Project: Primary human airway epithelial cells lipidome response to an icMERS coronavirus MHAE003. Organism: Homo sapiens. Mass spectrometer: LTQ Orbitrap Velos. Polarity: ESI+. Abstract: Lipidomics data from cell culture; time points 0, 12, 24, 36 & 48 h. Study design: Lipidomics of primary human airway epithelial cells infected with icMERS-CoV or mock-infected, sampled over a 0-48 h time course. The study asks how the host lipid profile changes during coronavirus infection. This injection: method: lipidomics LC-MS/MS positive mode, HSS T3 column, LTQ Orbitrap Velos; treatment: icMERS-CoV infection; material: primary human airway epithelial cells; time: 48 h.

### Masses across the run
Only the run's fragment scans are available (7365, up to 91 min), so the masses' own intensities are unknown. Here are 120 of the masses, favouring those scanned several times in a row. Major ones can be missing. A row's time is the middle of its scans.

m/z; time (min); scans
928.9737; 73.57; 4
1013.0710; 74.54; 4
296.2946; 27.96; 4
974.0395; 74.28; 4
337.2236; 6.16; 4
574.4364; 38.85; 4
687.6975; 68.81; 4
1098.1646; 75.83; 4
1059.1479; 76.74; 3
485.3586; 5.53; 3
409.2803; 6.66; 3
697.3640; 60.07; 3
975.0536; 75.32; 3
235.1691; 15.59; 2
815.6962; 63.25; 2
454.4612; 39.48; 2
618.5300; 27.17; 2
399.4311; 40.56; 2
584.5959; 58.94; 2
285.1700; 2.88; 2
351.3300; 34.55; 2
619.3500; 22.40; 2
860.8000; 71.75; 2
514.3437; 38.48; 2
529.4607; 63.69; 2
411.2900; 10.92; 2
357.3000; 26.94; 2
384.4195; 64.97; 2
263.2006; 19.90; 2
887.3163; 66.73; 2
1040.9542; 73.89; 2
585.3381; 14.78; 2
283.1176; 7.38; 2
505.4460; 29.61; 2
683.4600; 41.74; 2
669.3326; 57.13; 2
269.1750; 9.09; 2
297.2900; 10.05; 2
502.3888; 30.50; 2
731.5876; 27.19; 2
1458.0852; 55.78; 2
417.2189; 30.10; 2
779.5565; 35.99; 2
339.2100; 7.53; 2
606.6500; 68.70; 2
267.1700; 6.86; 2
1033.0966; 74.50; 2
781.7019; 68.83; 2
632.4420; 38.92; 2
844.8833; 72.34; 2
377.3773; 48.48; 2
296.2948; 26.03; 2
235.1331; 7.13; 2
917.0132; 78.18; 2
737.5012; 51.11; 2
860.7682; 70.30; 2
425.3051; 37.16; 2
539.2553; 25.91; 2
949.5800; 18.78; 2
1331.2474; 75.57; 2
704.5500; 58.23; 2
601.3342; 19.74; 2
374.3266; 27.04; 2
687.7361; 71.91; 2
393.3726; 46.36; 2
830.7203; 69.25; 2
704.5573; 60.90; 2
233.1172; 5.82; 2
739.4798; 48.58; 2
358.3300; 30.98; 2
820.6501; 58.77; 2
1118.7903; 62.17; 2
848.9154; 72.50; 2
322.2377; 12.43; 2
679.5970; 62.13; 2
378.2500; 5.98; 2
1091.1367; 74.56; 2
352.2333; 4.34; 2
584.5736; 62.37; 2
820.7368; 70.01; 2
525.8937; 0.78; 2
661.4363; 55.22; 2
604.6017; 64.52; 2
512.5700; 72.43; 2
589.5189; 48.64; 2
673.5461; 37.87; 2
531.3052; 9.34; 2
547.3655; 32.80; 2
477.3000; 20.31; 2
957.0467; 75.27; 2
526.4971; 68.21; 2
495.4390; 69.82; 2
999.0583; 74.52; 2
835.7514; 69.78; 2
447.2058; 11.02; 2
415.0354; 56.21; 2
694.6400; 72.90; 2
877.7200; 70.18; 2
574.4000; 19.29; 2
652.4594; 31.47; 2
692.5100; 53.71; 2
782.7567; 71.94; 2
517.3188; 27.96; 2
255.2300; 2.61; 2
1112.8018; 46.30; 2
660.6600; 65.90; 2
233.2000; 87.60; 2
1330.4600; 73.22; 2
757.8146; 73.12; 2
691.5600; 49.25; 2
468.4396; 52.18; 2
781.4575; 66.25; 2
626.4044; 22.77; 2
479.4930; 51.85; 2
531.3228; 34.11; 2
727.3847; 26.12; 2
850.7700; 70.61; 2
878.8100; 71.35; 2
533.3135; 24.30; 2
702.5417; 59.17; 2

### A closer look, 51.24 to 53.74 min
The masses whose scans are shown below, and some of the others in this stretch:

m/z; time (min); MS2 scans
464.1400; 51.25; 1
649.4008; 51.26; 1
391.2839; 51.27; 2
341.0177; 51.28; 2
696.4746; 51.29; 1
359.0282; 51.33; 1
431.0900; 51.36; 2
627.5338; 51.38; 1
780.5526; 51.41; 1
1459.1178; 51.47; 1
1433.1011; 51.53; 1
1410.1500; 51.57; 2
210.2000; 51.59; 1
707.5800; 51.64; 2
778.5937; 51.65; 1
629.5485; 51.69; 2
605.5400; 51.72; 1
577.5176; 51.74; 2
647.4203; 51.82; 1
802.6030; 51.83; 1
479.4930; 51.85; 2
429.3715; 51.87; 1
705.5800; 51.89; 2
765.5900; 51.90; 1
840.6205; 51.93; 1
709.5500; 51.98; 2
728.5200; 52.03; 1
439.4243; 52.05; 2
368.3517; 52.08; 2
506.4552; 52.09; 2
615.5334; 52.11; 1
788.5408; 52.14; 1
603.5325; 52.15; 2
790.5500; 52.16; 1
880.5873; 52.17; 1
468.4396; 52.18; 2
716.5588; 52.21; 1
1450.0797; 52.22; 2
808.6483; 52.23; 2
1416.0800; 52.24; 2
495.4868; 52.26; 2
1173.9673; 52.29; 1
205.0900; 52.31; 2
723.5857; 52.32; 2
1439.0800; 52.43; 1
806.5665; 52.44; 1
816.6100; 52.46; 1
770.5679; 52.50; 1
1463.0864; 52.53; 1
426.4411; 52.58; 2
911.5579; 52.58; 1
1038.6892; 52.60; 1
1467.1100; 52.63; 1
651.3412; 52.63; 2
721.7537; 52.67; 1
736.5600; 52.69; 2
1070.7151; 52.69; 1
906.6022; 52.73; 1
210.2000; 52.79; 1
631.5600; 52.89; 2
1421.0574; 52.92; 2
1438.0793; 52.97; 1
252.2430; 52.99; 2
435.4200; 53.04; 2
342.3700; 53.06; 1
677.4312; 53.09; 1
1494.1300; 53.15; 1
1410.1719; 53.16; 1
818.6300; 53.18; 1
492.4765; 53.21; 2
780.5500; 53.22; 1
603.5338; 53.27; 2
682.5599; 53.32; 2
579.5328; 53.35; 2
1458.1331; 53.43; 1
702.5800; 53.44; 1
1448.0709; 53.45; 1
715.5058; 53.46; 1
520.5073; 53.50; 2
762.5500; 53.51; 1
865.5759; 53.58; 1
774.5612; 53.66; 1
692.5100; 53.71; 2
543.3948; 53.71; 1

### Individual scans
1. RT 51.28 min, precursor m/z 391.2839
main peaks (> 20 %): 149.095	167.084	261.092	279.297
Ion formula probably C24H39O4+. Confidence 0.79.
Fragment ions: 167.084 C13H11+; 149.095 C10H13O+

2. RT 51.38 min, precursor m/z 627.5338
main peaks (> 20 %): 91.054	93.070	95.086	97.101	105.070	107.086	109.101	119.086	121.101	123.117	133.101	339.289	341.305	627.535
Ion formula probably C41H71O4+.
Fragment ions: 627.535 C41H71O4+ precursor; 341.305 C21H41O3+; 339.289 C21H39O3+; 133.101 C10H13+; 123.117 C9H15+; 121.101 C9H13+; 119.086 C9H11+; 109.101 C8H13+; 107.086 C8H11+; 105.070 C8H9+; 97.101 C7H13+; 95.086 C7H11+; 93.070 C7H9+; 91.054 C7H7+

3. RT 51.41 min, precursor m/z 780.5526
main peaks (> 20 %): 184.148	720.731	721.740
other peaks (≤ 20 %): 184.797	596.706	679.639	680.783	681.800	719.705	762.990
Ion formula probably C44H79NO8P+. Much of the strong signal is not assigned to this ion.

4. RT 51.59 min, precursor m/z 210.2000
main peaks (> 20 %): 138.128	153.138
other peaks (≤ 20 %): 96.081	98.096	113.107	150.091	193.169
Unknown.

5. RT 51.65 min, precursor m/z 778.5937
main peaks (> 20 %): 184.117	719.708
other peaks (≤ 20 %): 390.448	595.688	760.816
Ion formula probably C42H85NO9P+. This scan alone may not settle the call. Much of the strong signal is not assigned to this ion.

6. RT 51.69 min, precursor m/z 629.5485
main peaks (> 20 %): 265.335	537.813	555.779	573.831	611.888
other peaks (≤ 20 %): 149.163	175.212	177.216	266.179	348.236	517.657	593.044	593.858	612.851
Composition C41H73O4+; not identified further. This scan alone may not settle the call.

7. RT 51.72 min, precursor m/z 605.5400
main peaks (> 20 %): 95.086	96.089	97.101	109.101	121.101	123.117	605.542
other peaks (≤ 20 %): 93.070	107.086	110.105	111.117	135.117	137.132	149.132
Fragments with one fitting formula: 149.132 C11H17+, 137.132 C10H17+, 135.117 C10H15+, 123.117 C9H15+, 121.101 C9H13+, 111.117 C8H15+, 109.101 C8H13+, 107.086 C8H11+, 97.101 C7H13+, 95.086 C7H11+, 93.070 C7H9+. Formula candidates: C39H74O2P+ 0.51; C41H69N2O+ 0.49. The first would be C39H73O2P as [M+H]+.

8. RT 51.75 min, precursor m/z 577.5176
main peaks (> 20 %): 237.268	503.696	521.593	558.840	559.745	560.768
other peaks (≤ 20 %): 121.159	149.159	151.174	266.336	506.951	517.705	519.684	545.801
Composition C37H69O4+; not identified further. This scan alone may not settle the call.

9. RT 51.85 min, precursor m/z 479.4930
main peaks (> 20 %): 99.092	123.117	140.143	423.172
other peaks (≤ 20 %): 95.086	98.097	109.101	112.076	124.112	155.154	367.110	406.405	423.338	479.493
Ion C31H63N2O+, likely [M+H]+ of C31H62N2O; structure open. Confidence 0.90.
Fragment ions: 479.493 C31H63N2O+ precursor; 406.405 C27H52NO+ loss of C4H11N; 155.154 C9H19N2+; 140.143 C9H18N+; 124.112 C8H14N+; 123.117 C9H15+; 112.076 C6H10NO+; 109.101 C8H13+; 99.092 C5H11N2+; 98.097 C6H12N+; 95.086 C7H11+
Possible structures for C31H62N2O [M+H]+ (probability): 18% CCCCCCCCCCCCCCCCCCCCCC(=O)NC1CC(C)(C)NC(C)(C)C1 (in silico); 82% something else

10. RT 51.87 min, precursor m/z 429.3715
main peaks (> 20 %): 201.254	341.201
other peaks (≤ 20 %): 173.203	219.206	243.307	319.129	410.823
Likely siloxane background ion. This scan alone may not settle the call. Confidence 0.93.

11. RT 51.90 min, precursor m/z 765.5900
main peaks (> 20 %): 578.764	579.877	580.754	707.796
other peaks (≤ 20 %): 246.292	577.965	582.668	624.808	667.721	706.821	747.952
Ion formula probably C44H82N2O6P+. This scan alone may not settle the call. Much of the strong signal is not assigned to this ion.

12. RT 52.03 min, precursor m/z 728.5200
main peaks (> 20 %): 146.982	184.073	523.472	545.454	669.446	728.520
Ion C38H76NNaO8P+, likely [M+Na]+ of C38H76NO8P; structure open. Confidence 0.89. Likely class: Glycerophospholipids.
Fragment ions: 728.520 C38H76NNaO8P+ precursor; 669.446 C35H67NaO8P+ loss of C3H9N; 146.982 C2H5NaO4P+

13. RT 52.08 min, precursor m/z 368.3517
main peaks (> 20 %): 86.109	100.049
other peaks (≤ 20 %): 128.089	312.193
Composition C23H46NO2+; not identified further. This scan alone may not settle the call. Much of the strong signal is not assigned to this ion.

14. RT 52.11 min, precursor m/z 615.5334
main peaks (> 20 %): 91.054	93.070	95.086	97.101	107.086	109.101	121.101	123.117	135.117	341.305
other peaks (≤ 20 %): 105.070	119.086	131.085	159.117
Ion formula probably C40H71O4+. Confidence 0.87. Likely class: Glycerolipids.
Fragment ions: 341.305 C21H41O3+; 159.117 C12H15+; 135.117 C10H15+; 131.085 C10H11+; 123.117 C9H15+; 121.101 C9H13+; 119.086 C9H11+; 109.101 C8H13+; 107.086 C8H11+; 105.070 C8H9+; 97.101 C7H13+; 95.086 C7H11+; 93.070 C7H9+; 91.054 C7H7+

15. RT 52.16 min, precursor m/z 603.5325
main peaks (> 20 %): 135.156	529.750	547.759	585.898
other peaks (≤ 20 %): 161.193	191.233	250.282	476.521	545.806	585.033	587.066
Composition C39H71O4+; not identified further. This scan alone may not settle the call.

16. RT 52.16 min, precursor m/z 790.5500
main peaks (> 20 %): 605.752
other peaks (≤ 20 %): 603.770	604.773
Composition C42H79NO10P+; not identified further. The selected precursor is its M+2 isotope peak.

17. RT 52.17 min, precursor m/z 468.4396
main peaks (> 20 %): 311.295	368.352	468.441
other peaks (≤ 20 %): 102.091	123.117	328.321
Tentatively CCCCCCCCCCCCCCCCCC(=O)OCCN1C(C)(C)CC(O)CC1(C)C or a related isomer (C29H57NO3, [M+H]+). Confidence 0.70. Likely class: Fatty Acyls.
Fragment ions: 468.441 C29H58NO3+ precursor; 368.352 C23H46NO2+; 328.321 C20H42NO2+; 311.295 C20H39O2+; 123.117 C9H15+; 102.091 C5H12NO+

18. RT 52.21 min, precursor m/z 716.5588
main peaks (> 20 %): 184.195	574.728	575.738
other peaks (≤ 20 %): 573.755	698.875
Ion formula probably C40H79NO7P+. This scan alone may not settle the call. Much of the strong signal is not assigned to this ion.

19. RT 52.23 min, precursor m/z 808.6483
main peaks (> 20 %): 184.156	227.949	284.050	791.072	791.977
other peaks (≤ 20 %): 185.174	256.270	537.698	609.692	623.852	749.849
Composition C44H90NO11+; not identified further. This scan alone may not settle the call. Much of the strong signal is not assigned to this ion.

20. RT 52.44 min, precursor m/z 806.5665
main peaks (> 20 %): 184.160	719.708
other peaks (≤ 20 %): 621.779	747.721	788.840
Ion formula probably C46H81NO8P+. This scan alone may not settle the call. Much of the strong signal is not assigned to this ion.

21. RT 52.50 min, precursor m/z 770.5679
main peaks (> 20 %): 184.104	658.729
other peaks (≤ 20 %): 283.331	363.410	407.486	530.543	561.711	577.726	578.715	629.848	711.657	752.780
Ion formula probably C43H81NO8P+. This scan alone may not settle the call. Much of the strong signal is not assigned to this ion.

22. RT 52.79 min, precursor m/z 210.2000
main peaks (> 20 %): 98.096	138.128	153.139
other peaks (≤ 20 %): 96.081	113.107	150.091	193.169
Unassigned.

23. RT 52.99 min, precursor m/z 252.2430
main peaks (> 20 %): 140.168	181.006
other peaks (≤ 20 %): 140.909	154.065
Composition C15H30N3+; not identified further. This scan alone may not settle the call. Much of the strong signal is not assigned to this ion.

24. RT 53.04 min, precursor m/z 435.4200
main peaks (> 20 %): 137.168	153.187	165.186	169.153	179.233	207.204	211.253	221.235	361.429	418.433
Composition C29H55O2+; not identified further. This scan alone may not settle the call. Much of the strong signal is not assigned to this ion.

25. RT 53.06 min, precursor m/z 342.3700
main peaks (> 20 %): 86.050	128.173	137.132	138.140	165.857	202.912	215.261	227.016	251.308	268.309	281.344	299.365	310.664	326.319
Precursor loses HNCO to 299.365, C3H9NO2 to 251.308.

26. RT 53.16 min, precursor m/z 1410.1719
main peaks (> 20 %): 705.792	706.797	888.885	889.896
Ion formula probably C78H163N4O12P2+. Another ion of the same compound would help confirm this. Much of the strong signal is not assigned to this ion.

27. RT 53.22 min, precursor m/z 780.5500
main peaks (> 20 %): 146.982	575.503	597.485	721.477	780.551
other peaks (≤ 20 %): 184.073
Ion C42H80NNaO8P+, likely [M+Na]+ of C42H80NO8P; structure open. Confidence 0.83. Likely class: Glycerophospholipids.
Fragment ions: 780.551 C42H80NNaO8P+ precursor; 721.477 C39H71NaO8P+ loss of C3H9N; 146.982 C2H5NaO4P+

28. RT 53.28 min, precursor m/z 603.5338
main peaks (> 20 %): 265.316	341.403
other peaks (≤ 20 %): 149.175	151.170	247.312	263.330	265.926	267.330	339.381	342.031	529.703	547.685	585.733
Composition C39H71O4+; not identified further. This scan alone may not settle the call.

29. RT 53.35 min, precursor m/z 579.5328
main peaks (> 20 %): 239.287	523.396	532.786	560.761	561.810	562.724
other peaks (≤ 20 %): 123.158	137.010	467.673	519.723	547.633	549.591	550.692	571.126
Composition C37H71O4+; not identified further. This scan alone may not settle the call.

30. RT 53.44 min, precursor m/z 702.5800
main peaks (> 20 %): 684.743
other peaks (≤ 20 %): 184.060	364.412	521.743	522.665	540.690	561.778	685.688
Ion formula probably C40H78NO8+. The selected precursor is its M+2 isotope peak.

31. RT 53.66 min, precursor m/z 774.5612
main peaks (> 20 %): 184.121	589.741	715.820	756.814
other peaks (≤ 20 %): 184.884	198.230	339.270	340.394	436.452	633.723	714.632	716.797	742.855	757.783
Ion formula probably C42H81NO9P+. Much of the strong signal is not assigned to this ion.

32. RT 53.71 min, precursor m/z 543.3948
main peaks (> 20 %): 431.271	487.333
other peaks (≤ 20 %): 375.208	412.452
Precursor loses C4H8 to 487.333. Formula candidates: C36H51N2O2+ 0.14.

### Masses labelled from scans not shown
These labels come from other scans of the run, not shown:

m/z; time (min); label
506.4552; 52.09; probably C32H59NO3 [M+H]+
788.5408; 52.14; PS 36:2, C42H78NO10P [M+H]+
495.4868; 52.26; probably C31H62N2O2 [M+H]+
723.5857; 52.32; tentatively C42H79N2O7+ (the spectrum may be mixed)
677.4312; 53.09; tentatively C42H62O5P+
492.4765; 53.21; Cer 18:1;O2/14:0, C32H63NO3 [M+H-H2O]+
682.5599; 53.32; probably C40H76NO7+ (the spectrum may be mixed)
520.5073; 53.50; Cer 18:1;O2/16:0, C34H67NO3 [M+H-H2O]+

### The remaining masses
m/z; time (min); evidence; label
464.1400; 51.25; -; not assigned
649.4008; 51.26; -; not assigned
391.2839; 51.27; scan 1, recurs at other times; tentatively C24H39O4+ (perhaps background, or a peak's tail)
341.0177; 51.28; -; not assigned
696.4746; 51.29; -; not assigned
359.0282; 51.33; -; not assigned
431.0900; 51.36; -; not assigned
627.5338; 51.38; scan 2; tentatively C41H71O4+
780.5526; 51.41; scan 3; tentatively C44H79NO8P+ (the spectrum may be mixed)
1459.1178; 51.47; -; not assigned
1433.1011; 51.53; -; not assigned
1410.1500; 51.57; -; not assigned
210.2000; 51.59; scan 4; not assigned
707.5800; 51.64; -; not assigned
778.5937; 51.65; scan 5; tentatively C42H85NO9P+ (the spectrum may be mixed)
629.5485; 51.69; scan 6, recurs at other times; probably C41H73O4+ (perhaps background, or a peak's tail)
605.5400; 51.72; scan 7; not assigned
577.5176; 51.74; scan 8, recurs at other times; probably C37H69O4+ (perhaps background, or a peak's tail)
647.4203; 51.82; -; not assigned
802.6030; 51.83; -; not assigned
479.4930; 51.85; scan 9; probably C31H62N2O [M+H]+
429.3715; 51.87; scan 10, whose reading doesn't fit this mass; not assigned
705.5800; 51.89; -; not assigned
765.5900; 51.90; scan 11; tentatively C44H82N2O6P+ (the spectrum may be mixed)
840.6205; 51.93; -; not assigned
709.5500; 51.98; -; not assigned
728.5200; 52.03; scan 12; probably C38H76NO8P [M+Na]+
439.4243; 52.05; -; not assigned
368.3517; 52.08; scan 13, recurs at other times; probably C23H46NO2+ (the spectrum may be mixed) (perhaps background, or a peak's tail)
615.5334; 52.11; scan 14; tentatively C40H71O4+
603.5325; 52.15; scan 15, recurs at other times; probably C39H71O4+ (perhaps background, or a peak's tail)
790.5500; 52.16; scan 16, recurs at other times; perhaps an isotope peak of C42H79NO10P+ (perhaps background, or a peak's tail)
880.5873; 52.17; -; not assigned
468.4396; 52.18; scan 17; tentatively CCCCCCCCCCCCCCCCCC(=O)OCCN1C(C)(C)CC(O)CC1(C)C or an isomer, C29H57NO3 [M+H]+, usually a lab contaminant
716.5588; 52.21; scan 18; tentatively C40H79NO7P+ (the spectrum may be mixed)
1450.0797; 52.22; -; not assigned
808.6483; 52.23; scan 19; probably C44H90NO11+ (the spectrum may be mixed)
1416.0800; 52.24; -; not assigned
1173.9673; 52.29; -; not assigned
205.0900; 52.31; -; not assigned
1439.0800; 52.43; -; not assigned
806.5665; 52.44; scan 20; tentatively C46H81NO8P+ (the spectrum may be mixed)
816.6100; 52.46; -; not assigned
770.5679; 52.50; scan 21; tentatively C43H81NO8P+ (the spectrum may be mixed)
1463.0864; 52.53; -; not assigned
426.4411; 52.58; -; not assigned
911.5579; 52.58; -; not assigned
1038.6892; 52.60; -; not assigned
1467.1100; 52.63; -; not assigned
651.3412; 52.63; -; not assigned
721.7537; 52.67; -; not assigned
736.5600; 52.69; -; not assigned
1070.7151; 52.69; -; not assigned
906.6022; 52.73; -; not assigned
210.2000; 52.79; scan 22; not assigned
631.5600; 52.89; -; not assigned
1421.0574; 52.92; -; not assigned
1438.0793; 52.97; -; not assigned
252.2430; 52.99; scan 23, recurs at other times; probably C15H30N3+ (the spectrum may be mixed) (perhaps background, or a peak's tail)
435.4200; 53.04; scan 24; probably C29H55O2+ (the spectrum may be mixed)
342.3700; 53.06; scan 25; not assigned
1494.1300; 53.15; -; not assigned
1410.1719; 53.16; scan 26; tentatively C78H163N4O12P2+ (the spectrum may be mixed)
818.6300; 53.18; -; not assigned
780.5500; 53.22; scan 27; probably C42H80NO8P [M+Na]+
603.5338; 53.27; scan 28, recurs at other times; probably C39H71O4+ (perhaps background, or a peak's tail)
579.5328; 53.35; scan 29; probably C37H71O4+
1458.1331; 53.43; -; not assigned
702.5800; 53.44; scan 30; perhaps an isotope peak of C40H78NO8+
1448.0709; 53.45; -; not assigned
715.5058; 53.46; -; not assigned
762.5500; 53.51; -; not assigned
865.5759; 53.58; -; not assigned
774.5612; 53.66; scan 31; tentatively C42H81NO9P+ (the spectrum may be mixed)
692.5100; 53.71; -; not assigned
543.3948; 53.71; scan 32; not assigned